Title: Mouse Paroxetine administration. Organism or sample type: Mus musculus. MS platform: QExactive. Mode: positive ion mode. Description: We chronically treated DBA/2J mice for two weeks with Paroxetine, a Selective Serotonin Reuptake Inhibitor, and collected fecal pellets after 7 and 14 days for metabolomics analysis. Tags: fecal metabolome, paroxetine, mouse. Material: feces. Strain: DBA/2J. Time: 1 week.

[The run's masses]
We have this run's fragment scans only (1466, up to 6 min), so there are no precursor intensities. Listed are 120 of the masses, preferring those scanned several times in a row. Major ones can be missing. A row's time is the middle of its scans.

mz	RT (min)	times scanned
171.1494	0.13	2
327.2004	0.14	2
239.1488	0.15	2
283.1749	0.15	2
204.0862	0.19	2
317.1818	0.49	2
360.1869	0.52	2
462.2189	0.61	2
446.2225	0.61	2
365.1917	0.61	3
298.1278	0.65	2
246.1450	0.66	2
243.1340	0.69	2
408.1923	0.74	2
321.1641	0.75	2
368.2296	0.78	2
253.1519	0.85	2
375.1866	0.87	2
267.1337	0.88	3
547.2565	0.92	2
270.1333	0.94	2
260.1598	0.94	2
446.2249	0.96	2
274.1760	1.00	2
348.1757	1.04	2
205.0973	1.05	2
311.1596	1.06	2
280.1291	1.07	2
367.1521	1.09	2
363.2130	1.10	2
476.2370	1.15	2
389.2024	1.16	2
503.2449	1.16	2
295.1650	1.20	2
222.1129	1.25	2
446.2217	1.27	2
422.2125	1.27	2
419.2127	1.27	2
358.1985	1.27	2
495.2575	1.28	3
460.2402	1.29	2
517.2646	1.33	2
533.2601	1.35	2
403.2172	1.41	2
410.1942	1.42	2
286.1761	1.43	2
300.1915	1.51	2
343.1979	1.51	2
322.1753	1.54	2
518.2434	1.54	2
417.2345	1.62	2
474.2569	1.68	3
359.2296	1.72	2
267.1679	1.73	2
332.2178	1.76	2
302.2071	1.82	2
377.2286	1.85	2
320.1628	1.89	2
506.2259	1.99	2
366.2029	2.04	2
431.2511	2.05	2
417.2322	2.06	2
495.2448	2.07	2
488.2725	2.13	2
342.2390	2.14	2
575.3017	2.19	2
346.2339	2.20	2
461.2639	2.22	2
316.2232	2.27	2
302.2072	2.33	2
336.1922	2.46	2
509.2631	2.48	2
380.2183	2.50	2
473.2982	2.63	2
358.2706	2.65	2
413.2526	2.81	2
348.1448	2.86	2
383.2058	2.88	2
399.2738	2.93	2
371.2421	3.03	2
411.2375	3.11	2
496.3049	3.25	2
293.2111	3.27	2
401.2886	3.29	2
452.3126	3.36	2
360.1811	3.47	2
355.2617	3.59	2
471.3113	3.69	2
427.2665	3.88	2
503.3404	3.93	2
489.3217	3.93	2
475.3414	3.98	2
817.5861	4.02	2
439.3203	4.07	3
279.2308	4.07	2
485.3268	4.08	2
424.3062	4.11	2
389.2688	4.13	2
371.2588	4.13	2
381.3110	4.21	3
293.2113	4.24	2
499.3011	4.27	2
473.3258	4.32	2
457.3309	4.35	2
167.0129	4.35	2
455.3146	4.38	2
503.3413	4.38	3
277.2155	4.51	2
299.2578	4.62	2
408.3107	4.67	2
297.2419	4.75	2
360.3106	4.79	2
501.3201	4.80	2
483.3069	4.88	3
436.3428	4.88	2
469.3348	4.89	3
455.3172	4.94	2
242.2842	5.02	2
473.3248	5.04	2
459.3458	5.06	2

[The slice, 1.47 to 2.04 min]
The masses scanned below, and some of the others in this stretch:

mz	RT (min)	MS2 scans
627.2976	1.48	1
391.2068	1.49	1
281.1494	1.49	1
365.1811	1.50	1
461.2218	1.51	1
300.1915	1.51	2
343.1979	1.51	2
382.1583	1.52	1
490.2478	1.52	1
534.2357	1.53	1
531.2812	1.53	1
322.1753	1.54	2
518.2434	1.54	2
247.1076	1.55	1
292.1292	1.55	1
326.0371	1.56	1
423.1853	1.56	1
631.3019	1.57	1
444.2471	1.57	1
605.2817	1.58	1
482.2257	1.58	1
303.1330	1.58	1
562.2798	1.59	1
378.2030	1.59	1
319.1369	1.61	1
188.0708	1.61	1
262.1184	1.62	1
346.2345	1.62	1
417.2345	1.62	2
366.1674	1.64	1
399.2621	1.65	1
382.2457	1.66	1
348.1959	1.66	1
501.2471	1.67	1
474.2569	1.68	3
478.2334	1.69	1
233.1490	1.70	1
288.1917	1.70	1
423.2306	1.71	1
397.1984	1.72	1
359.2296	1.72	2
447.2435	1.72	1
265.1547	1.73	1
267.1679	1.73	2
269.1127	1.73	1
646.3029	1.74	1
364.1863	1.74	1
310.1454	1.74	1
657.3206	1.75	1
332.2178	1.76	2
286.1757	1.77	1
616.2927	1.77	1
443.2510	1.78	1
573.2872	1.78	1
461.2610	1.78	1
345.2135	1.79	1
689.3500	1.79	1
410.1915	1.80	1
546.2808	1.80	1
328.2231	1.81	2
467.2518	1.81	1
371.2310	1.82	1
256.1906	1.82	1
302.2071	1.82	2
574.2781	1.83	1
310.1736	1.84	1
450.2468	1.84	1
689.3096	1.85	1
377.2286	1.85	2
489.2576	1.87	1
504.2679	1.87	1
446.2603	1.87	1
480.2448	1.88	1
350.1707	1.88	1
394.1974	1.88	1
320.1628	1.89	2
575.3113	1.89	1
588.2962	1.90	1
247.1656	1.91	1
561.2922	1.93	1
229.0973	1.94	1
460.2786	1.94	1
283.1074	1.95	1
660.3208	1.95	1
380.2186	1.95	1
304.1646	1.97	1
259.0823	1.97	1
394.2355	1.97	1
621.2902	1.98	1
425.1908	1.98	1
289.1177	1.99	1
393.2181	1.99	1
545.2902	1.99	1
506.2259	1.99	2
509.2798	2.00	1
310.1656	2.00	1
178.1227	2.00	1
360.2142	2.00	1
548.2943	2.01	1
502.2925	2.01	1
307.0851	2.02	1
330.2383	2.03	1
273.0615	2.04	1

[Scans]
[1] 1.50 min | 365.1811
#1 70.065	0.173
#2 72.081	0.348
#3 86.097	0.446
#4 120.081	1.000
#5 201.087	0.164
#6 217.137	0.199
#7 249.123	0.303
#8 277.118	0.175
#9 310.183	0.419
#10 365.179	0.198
Fragments with one fitting formula: 86.097 C5H12N+, 72.081 C4H10N+, 70.065 C4H8N+.

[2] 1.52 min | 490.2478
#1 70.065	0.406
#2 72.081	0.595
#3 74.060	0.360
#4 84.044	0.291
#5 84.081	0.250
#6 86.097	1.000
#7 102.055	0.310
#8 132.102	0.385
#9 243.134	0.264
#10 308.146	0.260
Ion formula probably C20H36N5O9+. Estimated probability 0.61.
Annotated peaks:
70.065 = C4H8N+
72.081 = C4H10N+
74.060 = C3H8NO+
84.044 = C4H6NO+
84.081 = C5H10N+
86.097 = C5H12N+
102.055 = C4H8NO2+
132.102 = C6H14NO2+
243.134 = C11H19N2O4+
308.146 = C11H22N3O7+

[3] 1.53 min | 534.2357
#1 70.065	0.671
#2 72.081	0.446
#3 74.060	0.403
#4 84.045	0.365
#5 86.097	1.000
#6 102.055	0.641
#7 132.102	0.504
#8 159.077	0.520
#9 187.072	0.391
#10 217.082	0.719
Ion C25H33FN5O7+, likely [M+H]+ of C25H32FN5O7; structure open. Estimated probability 0.74.
Chance of each structure for C25H32FN5O7 [M+H]+:
12% CCOC(=O)c1cn2c3c(c(F)c(N4CCN(C)CC4)c(NC(=O)CCC(N)C(=O)O)c3c1=O)OCC2C (in silico)
88% none of these
Annotated peaks:
70.065 = C4H8N+
72.081 = C4H10N+
74.060 = C3H8NO+
84.045 = C4H6NO+
86.097 = C5H12N+
102.055 = C4H8NO2+
132.102 = C6H14NO2+
159.077 = C6H11N2O3+

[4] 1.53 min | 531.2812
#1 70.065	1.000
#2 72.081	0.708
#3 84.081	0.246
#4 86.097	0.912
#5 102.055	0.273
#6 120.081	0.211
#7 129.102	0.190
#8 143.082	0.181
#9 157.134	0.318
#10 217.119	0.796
Fragments with one fitting formula: 157.134 C8H17N2O+, 143.082 C6H11N2O2+, 102.055 C4H8NO2+, 86.097 C5H12N+, 84.081 C5H10N+, 72.081 C4H10N+, 70.065 C4H8N+. Formula candidates: C27H39N4O7+ 0.09.

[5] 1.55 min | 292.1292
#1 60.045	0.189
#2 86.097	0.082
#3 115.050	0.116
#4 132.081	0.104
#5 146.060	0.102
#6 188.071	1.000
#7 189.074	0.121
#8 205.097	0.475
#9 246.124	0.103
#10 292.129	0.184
[M+H]+ of C14H17N3O4; probably NC(CO)C(=O)NC(Cc1c[nH]c2ccccc12)C(=O)O or a near isomer. Estimated probability 0.73. Class: Carboxylic acids and derivatives.
Annotated peaks:
60.045 = C2H6NO+
86.097 = C5H12N+
115.050 = C4H7N2O2+
132.081 = C9H10N+
146.060 = C9H8NO+
188.071 = C11H10NO2+
205.097 = C11H13N2O2+ (C3H5NO2 lost)
246.124 = C13H16N3O2+ (CH2O2 lost)
292.129 = C14H18N3O4+ (precursor)

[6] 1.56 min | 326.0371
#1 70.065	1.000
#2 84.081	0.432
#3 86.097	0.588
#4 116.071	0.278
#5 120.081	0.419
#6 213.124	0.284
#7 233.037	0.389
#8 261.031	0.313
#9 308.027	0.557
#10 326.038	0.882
Ion formula probably C11H12N5O3S2+. Estimated probability 0.56.
Chance of each structure for C11H11N5O3S2 [M+H]+:
39% Urothion, CSc1c(C(O)CO)sc2nc3nc(N)[nH]c(=O)c3nc12
61% none of these
Annotated peaks:
70.065 = C4H8N+
261.031 = C10H7N5O2S+•
308.027 = C11H10N5O2S2+ (H2O lost)
326.038 = C11H12N5O3S2+ (precursor)

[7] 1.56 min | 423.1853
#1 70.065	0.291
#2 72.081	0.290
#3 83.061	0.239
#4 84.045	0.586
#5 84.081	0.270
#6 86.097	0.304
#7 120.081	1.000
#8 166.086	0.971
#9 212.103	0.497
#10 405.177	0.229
Ion C19H27N4O7+, likely [M+H]+ of C19H26N4O7; structure open. Estimated probability 1.00.
Chance of each structure for C19H26N4O7 [M+H]+:
27% Gln-Glu-Phe, NC(=O)CCC(N)C(=O)NC(CCC(=O)O)C(=O)NC(Cc1ccccc1)C(=O)O
10% Glu-Gln-Phe, NC(=O)CCC(NC(=O)C(N)CCC(=O)O)C(=O)NC(Cc1ccccc1)C(=O)O
63% none of these
Annotated peaks:
70.065 = C4H8N+
72.081 = C4H10N+
83.061 = C4H7N2+
84.045 = C4H6NO+
84.081 = C5H10N+
86.097 = C5H12N+
166.086 = C9H12NO2+
212.103 = C9H14N3O3+
405.177 = C19H25N4O6+ (H2O lost)

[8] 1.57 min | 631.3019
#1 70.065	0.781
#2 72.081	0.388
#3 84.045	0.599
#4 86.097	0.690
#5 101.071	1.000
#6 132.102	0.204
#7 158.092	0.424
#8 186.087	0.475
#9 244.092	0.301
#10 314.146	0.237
Fragments with one fitting formula: 158.092 C6H12N3O2+, 101.071 C4H9N2O+, 86.097 C5H12N+, 84.045 C4H6NO+, 72.081 C4H10N+, 70.065 C4H8N+. Formula candidates: C24H47N4O15+ 0.11.

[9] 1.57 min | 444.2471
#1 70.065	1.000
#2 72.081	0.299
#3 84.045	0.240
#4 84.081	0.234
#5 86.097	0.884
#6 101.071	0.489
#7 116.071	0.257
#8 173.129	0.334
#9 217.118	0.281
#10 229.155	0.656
Ion C19H34N5O7+, likely [M+H]+ of C19H33N5O7; structure open. A better scan would help confirm this. Estimated probability 0.70.
Annotated peaks:
70.065 = C4H8N+
72.081 = C4H10N+
84.045 = C4H6NO+
84.081 = C5H10N+
86.097 = C5H12N+
101.071 = C4H9N2O+
116.071 = C5H10NO2+
173.129 = C8H17N2O2+
217.118 = C9H17N2O4+
229.155 = C11H21N2O3+

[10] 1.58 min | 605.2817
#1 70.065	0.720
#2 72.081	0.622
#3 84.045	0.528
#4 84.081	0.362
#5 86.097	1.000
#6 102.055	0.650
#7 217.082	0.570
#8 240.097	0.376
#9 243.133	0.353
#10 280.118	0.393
Fragments with one fitting formula: 102.055 C4H8NO2+, 86.097 C5H12N+, 84.081 C5H10N+, 84.045 C4H6NO+, 72.081 C4H10N+, 70.065 C4H8N+.

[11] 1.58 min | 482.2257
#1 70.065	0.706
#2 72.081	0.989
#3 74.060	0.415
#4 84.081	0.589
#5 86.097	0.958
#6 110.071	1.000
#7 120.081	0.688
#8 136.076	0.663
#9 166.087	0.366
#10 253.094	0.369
Fragments with one fitting formula: 86.097 C5H12N+, 84.081 C5H10N+, 74.060 C3H8NO+, 72.081 C4H10N+, 70.065 C4H8N+.

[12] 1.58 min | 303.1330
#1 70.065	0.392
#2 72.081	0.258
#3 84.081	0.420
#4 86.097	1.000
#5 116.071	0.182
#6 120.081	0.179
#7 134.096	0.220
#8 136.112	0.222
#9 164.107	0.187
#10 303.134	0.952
Ion formula probably C16H19N2O4+. Possibly formed in the source. Estimated probability 0.72.
Annotated peaks:
70.065 = C4H8N+
72.081 = C4H10N+
84.081 = C5H10N+
86.097 = C5H12N+
116.071 = C5H10NO2+
134.096 = C9H12N+
136.112 = C9H14N+
164.107 = C10H14NO+
303.134 = C16H19N2O4+ (precursor)

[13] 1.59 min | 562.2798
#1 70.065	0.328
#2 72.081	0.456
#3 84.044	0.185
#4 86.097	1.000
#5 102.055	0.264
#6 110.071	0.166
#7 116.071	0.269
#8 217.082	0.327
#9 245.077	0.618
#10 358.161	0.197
Fragments with one fitting formula: 116.071 C5H10NO2+, 110.071 C5H8N3+, 102.055 C4H8NO2+, 86.097 C5H12N+, 84.044 C4H6NO+, 72.081 C4H10N+, 70.065 C4H8N+.

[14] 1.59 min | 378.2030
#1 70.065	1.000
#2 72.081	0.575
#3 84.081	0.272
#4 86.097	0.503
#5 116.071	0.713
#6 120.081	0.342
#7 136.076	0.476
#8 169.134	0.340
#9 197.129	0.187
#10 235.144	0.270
Tentatively Val-Tyr-Pro, CC(C)C(N)C(=O)NC(Cc1ccc(O)cc1)C(=O)N1CCCC1C(=O)O or a related isomer (C19H27N3O5, [M+H]+). Estimated probability 0.52. Class: Carboxylic acids and derivatives.
Chance of each structure for C19H27N3O5 [M+H]+:
25% Val-Tyr-Pro, CC(C)C(N)C(=O)NC(Cc1ccc(O)cc1)C(=O)N1CCCC1C(=O)O
21% Tyr-Val-Pro, CC(C)C(NC(=O)C(N)Cc1ccc(O)cc1)C(=O)N1CCCC1C(=O)O
54% none of these
Annotated peaks:
70.065 = C4H8N+
72.081 = C4H10N+
84.081 = C5H10N+
86.097 = C5H12N+
116.071 = C5H10NO2+
136.076 = C8H10NO+
169.134 = C9H17N2O+
197.129 = C10H17N2O2+
235.144 = C13H19N2O2+

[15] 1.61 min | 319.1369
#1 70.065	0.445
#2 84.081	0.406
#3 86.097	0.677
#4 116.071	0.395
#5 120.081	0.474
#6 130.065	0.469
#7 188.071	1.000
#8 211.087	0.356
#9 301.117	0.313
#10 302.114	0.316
Fragments with one fitting formula: 130.065 C9H8N+, 116.071 C5H10NO2+, 86.097 C5H12N+, 84.081 C5H10N+, 70.065 C4H8N+. Formula candidates: C13H20N4NaO4+ 0.21.

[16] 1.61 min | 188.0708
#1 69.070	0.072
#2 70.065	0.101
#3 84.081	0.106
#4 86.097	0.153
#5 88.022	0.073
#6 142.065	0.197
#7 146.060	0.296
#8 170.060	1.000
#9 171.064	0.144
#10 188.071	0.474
Ion formula C11H10NO2+; adduct and structure open. Possibly formed in the source. Estimated probability 1.00.
Annotated peaks:
142.065 = C10H8N+ (CH2O2 lost)
146.060 = C9H8NO+ (C2H2O lost)
170.060 = C11H8NO+ (H2O lost)
188.071 = C11H10NO2+ (precursor)

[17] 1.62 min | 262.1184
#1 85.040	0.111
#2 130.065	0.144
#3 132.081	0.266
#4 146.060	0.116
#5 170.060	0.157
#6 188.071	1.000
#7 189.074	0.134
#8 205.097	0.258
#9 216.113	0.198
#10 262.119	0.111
Tentatively Glycyl-tryptophan, NCC(=O)NC(Cc1c[nH]c2ccccc12)C(=O)O or a related isomer (C13H15N3O3, [M+H]+). Estimated probability 0.66. Class: Carboxylic acids and derivatives.
Annotated peaks:
85.040 = C3H5N2O+
130.065 = C9H8N+
132.081 = C9H10N+
146.060 = C9H8NO+
170.060 = C11H8NO+ (C2H8N2O2 lost)
188.071 = C11H10NO2+ (C2H6N2O lost)
205.097 = C11H13N2O2+ (C2H3NO lost)
216.113 = C12H14N3O+ (CH2O2 lost)
262.119 = C13H16N3O3+ (precursor)

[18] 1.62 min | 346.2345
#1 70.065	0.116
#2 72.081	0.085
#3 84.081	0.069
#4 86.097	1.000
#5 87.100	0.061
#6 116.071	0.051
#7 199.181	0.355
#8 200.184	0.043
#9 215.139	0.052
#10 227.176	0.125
Tentatively Leu-Leu-Thr, CC(C)CC(N)C(=O)NC(CC(C)C)C(=O)NC(C(=O)O)C(C)O or a related isomer (C16H31N3O5, [M+H]+). Estimated probability 0.51. Class: Polypeptides.
Annotated peaks:
70.065 = C4H8N+
72.081 = C4H10N+
84.081 = C5H10N+
86.097 = C5H12N+
116.071 = C5H10NO2+
199.181 = C11H23N2O+
215.139 = C10H19N2O3+
227.176 = C12H23N2O2+

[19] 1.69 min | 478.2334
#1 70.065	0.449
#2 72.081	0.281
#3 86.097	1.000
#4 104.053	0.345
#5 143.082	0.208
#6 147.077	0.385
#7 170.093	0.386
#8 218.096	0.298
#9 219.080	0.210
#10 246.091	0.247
Ion C19H36N5O7S+, likely [M+H]+ of C19H35N5O7S; structure open. Estimated probability 0.97.
Annotated peaks:
70.065 = C4H8N+
72.081 = C4H10N+
86.097 = C5H12N+
104.053 = C4H10NS+
143.082 = C6H11N2O2+
147.077 = C5H11N2O3+
170.093 = C7H12N3O2+

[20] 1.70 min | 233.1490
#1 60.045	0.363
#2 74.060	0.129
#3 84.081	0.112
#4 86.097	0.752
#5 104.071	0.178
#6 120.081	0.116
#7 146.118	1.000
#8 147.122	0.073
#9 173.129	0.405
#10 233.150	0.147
Level 3: related to the [M+H]+ ion of Ser-Ile, CCC(C)C(NC(=O)C(N)CO)C(=O)O, with +CH2 (+14.0157 Da). (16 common, 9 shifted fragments) Likely C10H20N2O4, observed as [M+H]+. Suggests one more CH2 (methylated form or homolog). The scaffold is a hypothesis.
Annotated peaks:
60.045 = C2H6NO+
74.060 = C3H8NO+
84.081 = C5H10N+
86.097 = C5H12N+
146.118 = C7H16NO2+ (C3H5NO2 lost)
173.129 = C8H17N2O2+ (C2H4O2 lost)
233.150 = C10H21N2O4+ (precursor)

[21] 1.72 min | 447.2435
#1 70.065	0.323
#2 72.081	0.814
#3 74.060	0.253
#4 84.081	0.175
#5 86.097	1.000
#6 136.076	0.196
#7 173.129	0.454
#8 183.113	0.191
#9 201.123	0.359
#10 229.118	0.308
Ion C19H35N4O8+, likely [M+H]+ of C19H34N4O8; structure open. Estimated probability 0.92.
Annotated peaks:
70.065 = C4H8N+
72.081 = C4H10N+
74.060 = C3H8NO+
84.081 = C5H10N+
86.097 = C5H12N+
136.076 = C8H10NO+
173.129 = C8H17N2O2+
183.113 = C9H15N2O2+
201.123 = C9H17N2O3+
229.118 = C10H17N2O4+

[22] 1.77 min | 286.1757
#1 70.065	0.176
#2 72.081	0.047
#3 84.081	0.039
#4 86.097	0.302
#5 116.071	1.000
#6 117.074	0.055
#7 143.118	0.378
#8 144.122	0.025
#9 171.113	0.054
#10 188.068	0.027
Tentatively Ala-Val-Pro, CC(N)C(=O)NC(C(=O)N1CCCC1C(=O)O)C(C)C or a related isomer (C13H23N3O4, [M+H]+). Estimated probability 0.51. Class: Carboxylic acids and derivatives.
Annotated peaks:
70.065 = C4H8N+
72.081 = C4H10N+
86.097 = C5H12N+
116.071 = C5H10NO2+
143.118 = C7H15N2O+
171.113 = C8H15N2O2+

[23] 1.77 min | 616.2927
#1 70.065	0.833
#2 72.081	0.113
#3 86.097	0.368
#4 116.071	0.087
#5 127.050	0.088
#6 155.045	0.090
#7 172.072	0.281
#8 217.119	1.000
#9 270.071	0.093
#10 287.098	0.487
Ion C25H42N7O11+, likely [M+H]+ of C25H41N7O11; structure open. Estimated probability 0.96. Class: Peptidomimetics.
Annotated peaks:
70.065 = C4H8N+
72.081 = C4H10N+
86.097 = C5H12N+
116.071 = C5H10NO2+
127.050 = C5H7N2O2+
155.045 = C6H7N2O3+
172.072 = C6H10N3O3+
217.119 = C9H17N2O4+

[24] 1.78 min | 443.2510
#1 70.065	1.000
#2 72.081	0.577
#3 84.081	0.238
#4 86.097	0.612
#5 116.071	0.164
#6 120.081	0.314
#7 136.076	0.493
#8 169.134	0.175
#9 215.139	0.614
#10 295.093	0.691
Ion C20H35N4O7+, likely [M+H]+ of C20H34N4O7; structure open. Estimated probability 0.95.
Annotated peaks:
70.065 = C4H8N+
72.081 = C4H10N+
84.081 = C5H10N+
86.097 = C5H12N+
116.071 = C5H10NO2+
136.076 = C8H10NO+
169.134 = C9H17N2O+
215.139 = C10H19N2O3+

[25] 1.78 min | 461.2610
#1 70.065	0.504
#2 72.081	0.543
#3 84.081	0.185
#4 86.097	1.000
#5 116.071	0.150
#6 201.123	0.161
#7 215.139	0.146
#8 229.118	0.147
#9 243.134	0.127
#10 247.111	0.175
Ion C20H37N4O8+, likely [M+H]+ of C20H36N4O8; structure open. Estimated probability 0.94.
Annotated peaks:
70.065 = C4H8N+
72.081 = C4H10N+
84.081 = C5H10N+
86.097 = C5H12N+
116.071 = C5H10NO2+
201.123 = C9H17N2O3+
215.139 = C10H19N2O3+
229.118 = C10H17N2O4+
243.134 = C11H19N2O4+
247.111 = C18H15O+

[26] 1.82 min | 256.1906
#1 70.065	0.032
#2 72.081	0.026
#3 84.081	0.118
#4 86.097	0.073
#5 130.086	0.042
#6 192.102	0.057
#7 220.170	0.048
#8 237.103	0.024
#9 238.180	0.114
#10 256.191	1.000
Ion formula C14H26NO3+; adduct and structure open. Estimated probability 0.99.
Annotated peaks:
70.065 = C4H8N+
72.081 = C4H10N+
84.081 = C5H10N+
86.097 = C5H12N+
130.086 = C6H12NO2+
220.170 = C14H22NO+ (2 H2O lost)
238.180 = C14H24NO2+ (H2O lost)
256.191 = C14H26NO3+ (precursor)

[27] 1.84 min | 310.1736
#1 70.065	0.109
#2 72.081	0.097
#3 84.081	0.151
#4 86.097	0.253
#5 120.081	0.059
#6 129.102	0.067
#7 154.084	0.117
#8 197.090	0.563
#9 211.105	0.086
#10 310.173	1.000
Ion C13H25N3NaO4+, likely [M+Na]+ of C13H25N3O4; structure open. Estimated probability 0.91.
Annotated peaks:
70.065 = C4H8N+
72.081 = C4H10N+
84.081 = C5H10N+
86.097 = C5H12N+
129.102 = C6H13N2O+
154.084 = C6H13NNaO2+
197.090 = C7H14N2NaO3+
211.105 = C8H16N2NaO3+ (C5H9NO lost)
310.173 = C13H25N3NaO4+ (precursor)

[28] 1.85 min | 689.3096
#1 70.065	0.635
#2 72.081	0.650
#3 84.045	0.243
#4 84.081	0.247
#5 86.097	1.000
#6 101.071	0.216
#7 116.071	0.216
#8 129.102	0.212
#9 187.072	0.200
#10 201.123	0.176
Ion formula C27H45N8O13+; adduct and structure open. Estimated probability 0.92.
Annotated peaks:
70.065 = C4H8N+
72.081 = C4H10N+
84.045 = C4H6NO+
84.081 = C5H10N+
86.097 = C5H12N+
101.071 = C4H9N2O+
116.071 = C5H10NO2+
129.102 = C6H13N2O+
187.072 = C7H11N2O4+
201.123 = C9H17N2O3+

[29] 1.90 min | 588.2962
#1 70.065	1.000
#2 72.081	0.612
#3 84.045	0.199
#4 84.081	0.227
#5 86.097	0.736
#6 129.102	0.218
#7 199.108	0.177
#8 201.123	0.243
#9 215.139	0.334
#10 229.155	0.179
Fragments with one fitting formula: 86.097 C5H12N+, 84.081 C5H10N+, 84.045 C4H6NO+, 72.081 C4H10N+, 70.065 C4H8N+.

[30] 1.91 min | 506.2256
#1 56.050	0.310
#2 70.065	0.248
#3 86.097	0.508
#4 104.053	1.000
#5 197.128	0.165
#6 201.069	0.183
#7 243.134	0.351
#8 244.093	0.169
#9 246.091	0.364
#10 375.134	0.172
Ion C20H36N5O8S+, likely [M+H]+ of C20H35N5O8S; structure open. Estimated probability 0.96. Class: Polypeptides.
Chance of each structure for C20H35N5O8S [M+H]+:
9% CCC(C)C(NC(=O)C(CCC(=O)O)NC(=O)C(CC(N)=O)NC(=O)C(N)CCSC)C(=O)O (in silico)
6% CSCCC(N)C(=O)NC(CC(N)=O)C(=O)NC(CCC(=O)O)C(=O)NC(CC(C)C)C(=O)O (in silico)
85% none of these
Annotated peaks:
56.050 = C3H6N+
70.065 = C4H8N+
86.097 = C5H12N+
104.053 = C4H10NS+
197.128 = C10H17N2O2+
243.134 = C11H19N2O4+
244.093 = C9H14N3O5+
375.134 = C14H23N4O6S+

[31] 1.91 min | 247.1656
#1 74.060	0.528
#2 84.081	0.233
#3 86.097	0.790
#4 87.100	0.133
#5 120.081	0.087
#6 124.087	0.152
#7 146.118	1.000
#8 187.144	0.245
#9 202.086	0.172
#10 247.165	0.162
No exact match. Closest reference: Thr-Ile, CCC(C)C(NC(=O)C(N)C(C)O)C(=O)O ([M+H]+ 233.1496), shifted by +14.0157 (+CH2). (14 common, 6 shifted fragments) So [M+H]+ of C11H22N2O4. Reads as one more CH2 (methylated form or homolog). The formula is firmer than the structure.
Annotated peaks:
74.060 = C3H8NO+
84.081 = C5H10N+
86.097 = C5H12N+
146.118 = C7H16NO2+
187.144 = C9H19N2O2+ (C2H4O2 lost)
247.165 = C11H23N2O4+ (precursor)

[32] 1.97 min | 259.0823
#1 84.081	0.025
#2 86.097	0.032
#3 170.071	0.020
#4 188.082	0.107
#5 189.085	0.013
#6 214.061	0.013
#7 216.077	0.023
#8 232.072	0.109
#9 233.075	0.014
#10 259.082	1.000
Ion C12H11N4O3+, likely [M+H]+ of C12H10N4O3; structure open. Estimated probability 0.85. Class: Pteridines and derivatives.
Chance of each structure for C12H10N4O3 [M+H]+:
17% 11-hydroxylumichrome, Cc1cc2nc3[nH]c(=O)[nH]c(=O)c3nc2cc1CO
4% 8-methoxy-7-methyl-1H-benzo[g]pteridine-2,4-dione, COc1cc2nc3[nH]c(=O)[nH]c(=O)c3nc2cc1C
3% 8-(hydroxymethyl)-7-methyl-1H-benzo[g]pteridine-2,4-dione, Cc1cc2nc3c(=O)[nH]c(=O)nc-3[nH]c2cc1CO (in silico)
76% none of these
Annotated peaks:
170.071 = C10H8N3+ (C2H3NO3 lost)
188.082 = C10H10N3O+ (C2HNO2 lost)
214.061 = C11H8N3O2+ (CH3NO lost)
216.077 = C11H10N3O2+ (HNCO lost)
232.072 = C11H10N3O3+ (HCN lost)
259.082 = C12H11N4O3+ (precursor)

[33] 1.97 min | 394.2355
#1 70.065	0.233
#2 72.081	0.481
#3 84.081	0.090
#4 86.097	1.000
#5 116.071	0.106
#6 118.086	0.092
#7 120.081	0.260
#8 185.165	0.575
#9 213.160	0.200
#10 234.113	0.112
Ion C20H32N3O5+, likely [M+H]+ of C20H31N3O5; structure open. Estimated probability 0.97. Class: Polypeptides.
Chance of each structure for C20H31N3O5 [M+H]+:
6% Ile-Val-Tyr, CCC(C)C(N)C(=O)NC(C(=O)NC(Cc1ccc(O)cc1)C(=O)O)C(C)C
5% Val-Ile-Tyr, CCC(C)C(NC(=O)C(N)C(C)C)C(=O)NC(Cc1ccc(O)cc1)C(=O)O
89% none of these
Annotated peaks:
70.065 = C4H8N+
72.081 = C4H10N+
84.081 = C5H10N+
86.097 = C5H12N+
116.071 = C5H10NO2+
118.086 = C5H12NO2+
185.165 = C10H21N2O+
213.160 = C11H21N2O2+
234.113 = C13H16NO3+

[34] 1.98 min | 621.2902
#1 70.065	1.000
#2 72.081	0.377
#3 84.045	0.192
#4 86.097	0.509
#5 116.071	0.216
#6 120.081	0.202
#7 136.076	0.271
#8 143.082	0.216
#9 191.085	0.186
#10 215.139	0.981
Fragments with one fitting formula: 143.082 C6H11N2O2+, 116.071 C5H10NO2+, 86.097 C5H12N+, 84.045 C4H6NO+, 72.081 C4H10N+, 70.065 C4H8N+.

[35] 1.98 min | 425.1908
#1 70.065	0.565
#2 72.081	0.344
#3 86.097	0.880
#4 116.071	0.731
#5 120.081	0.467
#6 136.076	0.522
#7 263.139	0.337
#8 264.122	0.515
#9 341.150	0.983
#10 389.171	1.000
Ion C20H29N2O8+, likely [M+H]+ of C20H28N2O8; structure open. Estimated probability 0.89. Class: Carboxylic acids and derivatives.
Chance of each structure for C20H28N2O8 [M+H]+:
12% O=C(CNC(Cc1ccccc1)C(=O)N1CCCC1C(=O)O)C(O)C(O)C(O)CO (in silico)
4% O=C(O)C1CCCN1C(=O)C(Cc1ccccc1)NCC1(O)OC(CO)C(O)C1O (in silico)
84% none of these
Annotated peaks:
70.065 = C4H8N+
72.081 = C4H10N+
86.097 = C5H12N+
116.071 = C5H10NO2+
136.076 = C8H10NO+
263.139 = C14H19N2O3+
264.122 = C14H18NO4+
341.150 = C19H21N2O4+
389.171 = C20H25N2O6+ (2 H2O lost)

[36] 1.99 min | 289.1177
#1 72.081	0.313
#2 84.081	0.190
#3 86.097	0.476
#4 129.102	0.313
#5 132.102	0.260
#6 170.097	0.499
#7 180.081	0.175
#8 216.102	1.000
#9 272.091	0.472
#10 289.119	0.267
Ion C15H17N2O4+, likely [M+H]+ of C15H16N2O4; structure open. Estimated probability 0.96.
Chance of each structure for C15H16N2O4 [M+H]+:
41% O=C(O)CCC1NC(C(=O)O)Cc2c1[nH]c1ccccc21
4% O=C(O)CCC1(C(=O)O)NCCc2c1[nH]c1ccccc21
55% none of these
Annotated peaks:
72.081 = C4H10N+
84.081 = C5H10N+
86.097 = C5H12N+
170.097 = C12H12N+
180.081 = C13H10N+
216.102 = C13H14NO2+ (C2H3NO2 lost)
272.091 = C15H14NO4+ (NH3 lost)
289.119 = C15H17N2O4+ (precursor)

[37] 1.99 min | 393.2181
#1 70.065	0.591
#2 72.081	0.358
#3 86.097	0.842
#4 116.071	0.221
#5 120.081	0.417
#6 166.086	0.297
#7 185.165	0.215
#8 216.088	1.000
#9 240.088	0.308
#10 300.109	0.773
Fragments with one fitting formula: 116.071 C5H10NO2+, 86.097 C5H12N+, 72.081 C4H10N+, 70.065 C4H8N+.

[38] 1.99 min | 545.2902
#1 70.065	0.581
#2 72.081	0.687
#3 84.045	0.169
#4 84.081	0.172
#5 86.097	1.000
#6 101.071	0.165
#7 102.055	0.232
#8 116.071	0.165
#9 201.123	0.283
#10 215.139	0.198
Fragments with one fitting formula: 116.071 C5H10NO2+, 102.055 C4H8NO2+, 101.071 C4H9N2O+, 86.097 C5H12N+, 84.081 C5H10N+, 84.045 C4H6NO+, 72.081 C4H10N+, 70.065 C4H8N+. Formula candidates: C22H45N2O13+ 0.11.

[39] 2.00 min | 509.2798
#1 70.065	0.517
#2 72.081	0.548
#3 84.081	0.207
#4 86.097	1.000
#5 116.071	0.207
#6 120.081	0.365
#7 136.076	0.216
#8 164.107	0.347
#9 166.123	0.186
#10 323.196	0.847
Fragments with one fitting formula: 116.071 C5H10NO2+, 86.097 C5H12N+, 84.081 C5H10N+, 72.081 C4H10N+, 70.065 C4H8N+.

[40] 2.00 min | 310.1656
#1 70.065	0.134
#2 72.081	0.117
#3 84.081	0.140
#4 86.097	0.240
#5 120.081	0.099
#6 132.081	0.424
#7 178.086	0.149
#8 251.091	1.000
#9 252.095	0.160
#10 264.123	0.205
Tentatively Sinapine, COc1cc(C=CC(=O)OCC[N+](C)(C)C)cc(OC)c1O (C16H24NO5, [M]+). Estimated probability 0.64. Class: Cinnamic acids and derivatives.
Chance of each structure for C16H24NO5 [M]+:
64% Sinapine, COc1cc(C=CC(=O)OCC[N+](C)(C)C)cc(OC)c1O
5% COc1cc(C=CC(=O)OCC[N+](C)(C)C)c(OC)cc1O
31% none of these
Annotated peaks:
70.065 = C4H8N+
72.081 = C4H10N+
84.081 = C5H10N+
86.097 = C5H12N+
132.081 = C9H10N+
178.086 = C10H12NO2+
251.091 = C13H15O5+ (C3H9N lost)
264.123 = C14H18NO4+ (C2H6O lost)

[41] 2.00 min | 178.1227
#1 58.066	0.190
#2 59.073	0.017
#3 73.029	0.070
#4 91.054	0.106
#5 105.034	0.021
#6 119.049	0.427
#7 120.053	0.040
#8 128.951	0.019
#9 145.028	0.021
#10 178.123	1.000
Tentatively trimethyl(phenacyl)azanium, C[N+](C)(C)CC(=O)c1ccccc1 (C11H16NO, [M]+). Estimated probability 0.55.
Chance of each structure for C11H16NO [M]+:
55% trimethyl(phenacyl)azanium, C[N+](C)(C)CC(=O)c1ccccc1
45% none of these
Annotated peaks:
58.066 = C3H8N+
91.054 = C7H7+ (C4H9NO lost)
105.034 = C7H5O+ (C4H11N lost)
119.049 = C8H7O+ (C3H9N lost)
178.123 = C11H16NO+ (precursor)

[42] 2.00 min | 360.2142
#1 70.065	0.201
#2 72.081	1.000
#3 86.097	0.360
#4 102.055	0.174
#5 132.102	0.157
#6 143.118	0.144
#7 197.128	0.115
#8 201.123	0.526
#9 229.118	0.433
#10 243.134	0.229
Ion C16H30N3O6+, likely [M+H]+ of C16H29N3O6; structure open. A better scan would help confirm this. Estimated probability 0.74.
Chance of each structure for C16H29N3O6 [M+H]+:
25% Glu-Ile-Val, CCC(C)C(NC(=O)C(N)CCC(=O)O)C(=O)NC(C(=O)O)C(C)C
6% Glu-Leu-Val, CC(C)CC(NC(=O)C(N)CCC(=O)O)C(=O)NC(C(=O)O)C(C)C
69% none of these
Annotated peaks:
70.065 = C4H8N+
72.081 = C4H10N+
86.097 = C5H12N+
102.055 = C4H8NO2+
132.102 = C6H14NO2+
143.118 = C7H15N2O+
197.128 = C10H17N2O2+
201.123 = C9H17N2O3+
229.118 = C10H17N2O4+
243.134 = C11H19N2O4+

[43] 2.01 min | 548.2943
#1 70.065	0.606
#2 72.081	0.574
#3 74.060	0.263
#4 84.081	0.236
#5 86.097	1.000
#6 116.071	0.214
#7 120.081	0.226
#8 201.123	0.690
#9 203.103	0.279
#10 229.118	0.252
Ion C23H42N5O10+, likely [M+H]+ of C23H41N5O10; structure open. Estimated probability 0.98.
Annotated peaks:
70.065 = C4H8N+
72.081 = C4H10N+
74.060 = C3H8NO+
84.081 = C5H10N+
86.097 = C5H12N+
116.071 = C5H10NO2+
201.123 = C9H17N2O3+
203.103 = C8H15N2O4+
229.118 = C10H17N2O4+

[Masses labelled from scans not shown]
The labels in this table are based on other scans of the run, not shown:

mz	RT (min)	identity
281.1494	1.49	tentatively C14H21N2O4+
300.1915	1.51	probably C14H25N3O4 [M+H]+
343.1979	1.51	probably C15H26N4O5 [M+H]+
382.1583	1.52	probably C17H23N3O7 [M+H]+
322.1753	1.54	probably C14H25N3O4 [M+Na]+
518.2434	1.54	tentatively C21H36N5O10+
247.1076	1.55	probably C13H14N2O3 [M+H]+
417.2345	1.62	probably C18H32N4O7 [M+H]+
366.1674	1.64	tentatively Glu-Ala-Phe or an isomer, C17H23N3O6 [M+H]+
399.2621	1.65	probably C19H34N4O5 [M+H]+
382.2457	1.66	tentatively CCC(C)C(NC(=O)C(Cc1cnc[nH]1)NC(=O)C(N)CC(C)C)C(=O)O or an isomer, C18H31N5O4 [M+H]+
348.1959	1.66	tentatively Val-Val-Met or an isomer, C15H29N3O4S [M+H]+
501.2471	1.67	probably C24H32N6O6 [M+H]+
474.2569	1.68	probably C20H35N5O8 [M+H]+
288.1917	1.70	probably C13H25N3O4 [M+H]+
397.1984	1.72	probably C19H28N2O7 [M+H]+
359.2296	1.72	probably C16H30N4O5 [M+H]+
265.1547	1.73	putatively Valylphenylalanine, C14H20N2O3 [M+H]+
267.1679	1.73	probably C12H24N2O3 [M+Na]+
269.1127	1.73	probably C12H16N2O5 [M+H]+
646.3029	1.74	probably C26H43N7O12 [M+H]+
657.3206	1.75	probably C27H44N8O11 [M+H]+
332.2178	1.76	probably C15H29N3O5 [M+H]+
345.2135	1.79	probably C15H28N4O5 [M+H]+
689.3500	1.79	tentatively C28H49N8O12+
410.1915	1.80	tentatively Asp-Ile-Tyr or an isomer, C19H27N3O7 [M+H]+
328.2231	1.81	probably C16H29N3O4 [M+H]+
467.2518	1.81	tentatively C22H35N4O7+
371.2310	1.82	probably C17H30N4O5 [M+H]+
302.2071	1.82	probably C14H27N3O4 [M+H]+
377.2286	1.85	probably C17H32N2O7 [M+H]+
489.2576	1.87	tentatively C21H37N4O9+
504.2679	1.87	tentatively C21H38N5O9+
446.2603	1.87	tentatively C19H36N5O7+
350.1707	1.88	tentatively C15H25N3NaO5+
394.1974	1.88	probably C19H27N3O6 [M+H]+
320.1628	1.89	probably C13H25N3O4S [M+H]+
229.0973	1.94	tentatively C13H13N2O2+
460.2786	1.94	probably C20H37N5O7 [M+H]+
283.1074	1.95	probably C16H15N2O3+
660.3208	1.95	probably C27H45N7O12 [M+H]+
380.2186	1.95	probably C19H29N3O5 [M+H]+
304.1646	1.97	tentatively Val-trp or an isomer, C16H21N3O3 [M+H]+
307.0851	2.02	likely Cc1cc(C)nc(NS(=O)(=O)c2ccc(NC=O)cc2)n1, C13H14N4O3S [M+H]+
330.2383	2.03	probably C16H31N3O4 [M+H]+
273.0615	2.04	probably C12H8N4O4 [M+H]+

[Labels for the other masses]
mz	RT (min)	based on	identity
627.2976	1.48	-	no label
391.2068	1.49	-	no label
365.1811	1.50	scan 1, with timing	probably [M+Na]+ of the molecule that gives 343.1979 (C15H26N4O5)
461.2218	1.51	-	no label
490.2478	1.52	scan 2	tentatively C20H36N5O9+
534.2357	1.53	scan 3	probably C25H32FN5O7 [M+H]+
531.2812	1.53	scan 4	no label
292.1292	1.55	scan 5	likely NC(CO)C(=O)NC(Cc1c[nH]c2ccccc12)C(=O)O or an isomer, C14H17N3O4 [M+H]+
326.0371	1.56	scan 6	tentatively C11H12N5O3S2+
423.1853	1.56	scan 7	probably C19H26N4O7 [M+H]+
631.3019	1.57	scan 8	no label
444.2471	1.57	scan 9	probably C19H33N5O7 [M+H]+
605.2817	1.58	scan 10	no label
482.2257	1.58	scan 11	no label
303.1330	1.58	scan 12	tentatively C16H19N2O4+
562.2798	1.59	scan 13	no label
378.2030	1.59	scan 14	tentatively Val-Tyr-Pro or an isomer, C19H27N3O5 [M+H]+
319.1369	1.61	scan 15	no label
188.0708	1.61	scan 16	C11H10NO2+
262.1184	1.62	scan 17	tentatively Glycyl-tryptophan or an isomer, C13H15N3O3 [M+H]+
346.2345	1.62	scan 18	tentatively Leu-Leu-Thr or an isomer, C16H31N3O5 [M+H]+
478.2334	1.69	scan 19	probably C19H35N5O7S [M+H]+
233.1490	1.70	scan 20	probably C10H20N2O4 [M+H]+
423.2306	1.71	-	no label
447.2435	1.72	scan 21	probably C19H34N4O8 [M+H]+
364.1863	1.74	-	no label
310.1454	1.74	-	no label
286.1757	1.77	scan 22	tentatively Ala-Val-Pro or an isomer, C13H23N3O4 [M+H]+
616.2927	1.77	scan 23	probably C25H41N7O11 [M+H]+
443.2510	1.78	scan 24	probably C20H34N4O7 [M+H]+
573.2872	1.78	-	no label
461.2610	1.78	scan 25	probably C20H36N4O8 [M+H]+
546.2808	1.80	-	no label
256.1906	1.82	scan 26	C14H26NO3+
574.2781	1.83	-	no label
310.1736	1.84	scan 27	probably C13H25N3O4 [M+Na]+
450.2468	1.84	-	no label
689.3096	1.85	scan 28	C27H45N8O13+
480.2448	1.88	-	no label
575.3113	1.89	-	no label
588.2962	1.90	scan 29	no label
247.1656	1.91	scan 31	probably C11H22N2O4 [M+H]+
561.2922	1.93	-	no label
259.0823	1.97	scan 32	probably C12H10N4O3 [M+H]+
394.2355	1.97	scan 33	probably C20H31N3O5 [M+H]+
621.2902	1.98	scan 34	no label
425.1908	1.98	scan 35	probably C20H28N2O8 [M+H]+
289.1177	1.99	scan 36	probably C15H16N2O4 [M+H]+
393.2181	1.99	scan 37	no label
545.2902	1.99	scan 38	no label
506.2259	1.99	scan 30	probably C20H35N5O8S [M+H]+
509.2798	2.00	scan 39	no label
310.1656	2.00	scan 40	tentatively Sinapine, C16H24NO5 [M]+
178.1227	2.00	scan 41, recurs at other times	tentatively trimethyl(phenacyl)azanium, C11H16NO [M]+ (perhaps background, or a peak's tail)
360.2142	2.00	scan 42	probably C16H29N3O6 [M+H]+
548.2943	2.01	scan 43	probably C23H41N5O10 [M+H]+
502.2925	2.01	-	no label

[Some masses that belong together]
- At 1.51 min, 2 masses probably come from one molecule, C15H26N4O5: 343.1979 [M+H]+ and 365.1811 [M+Na]+.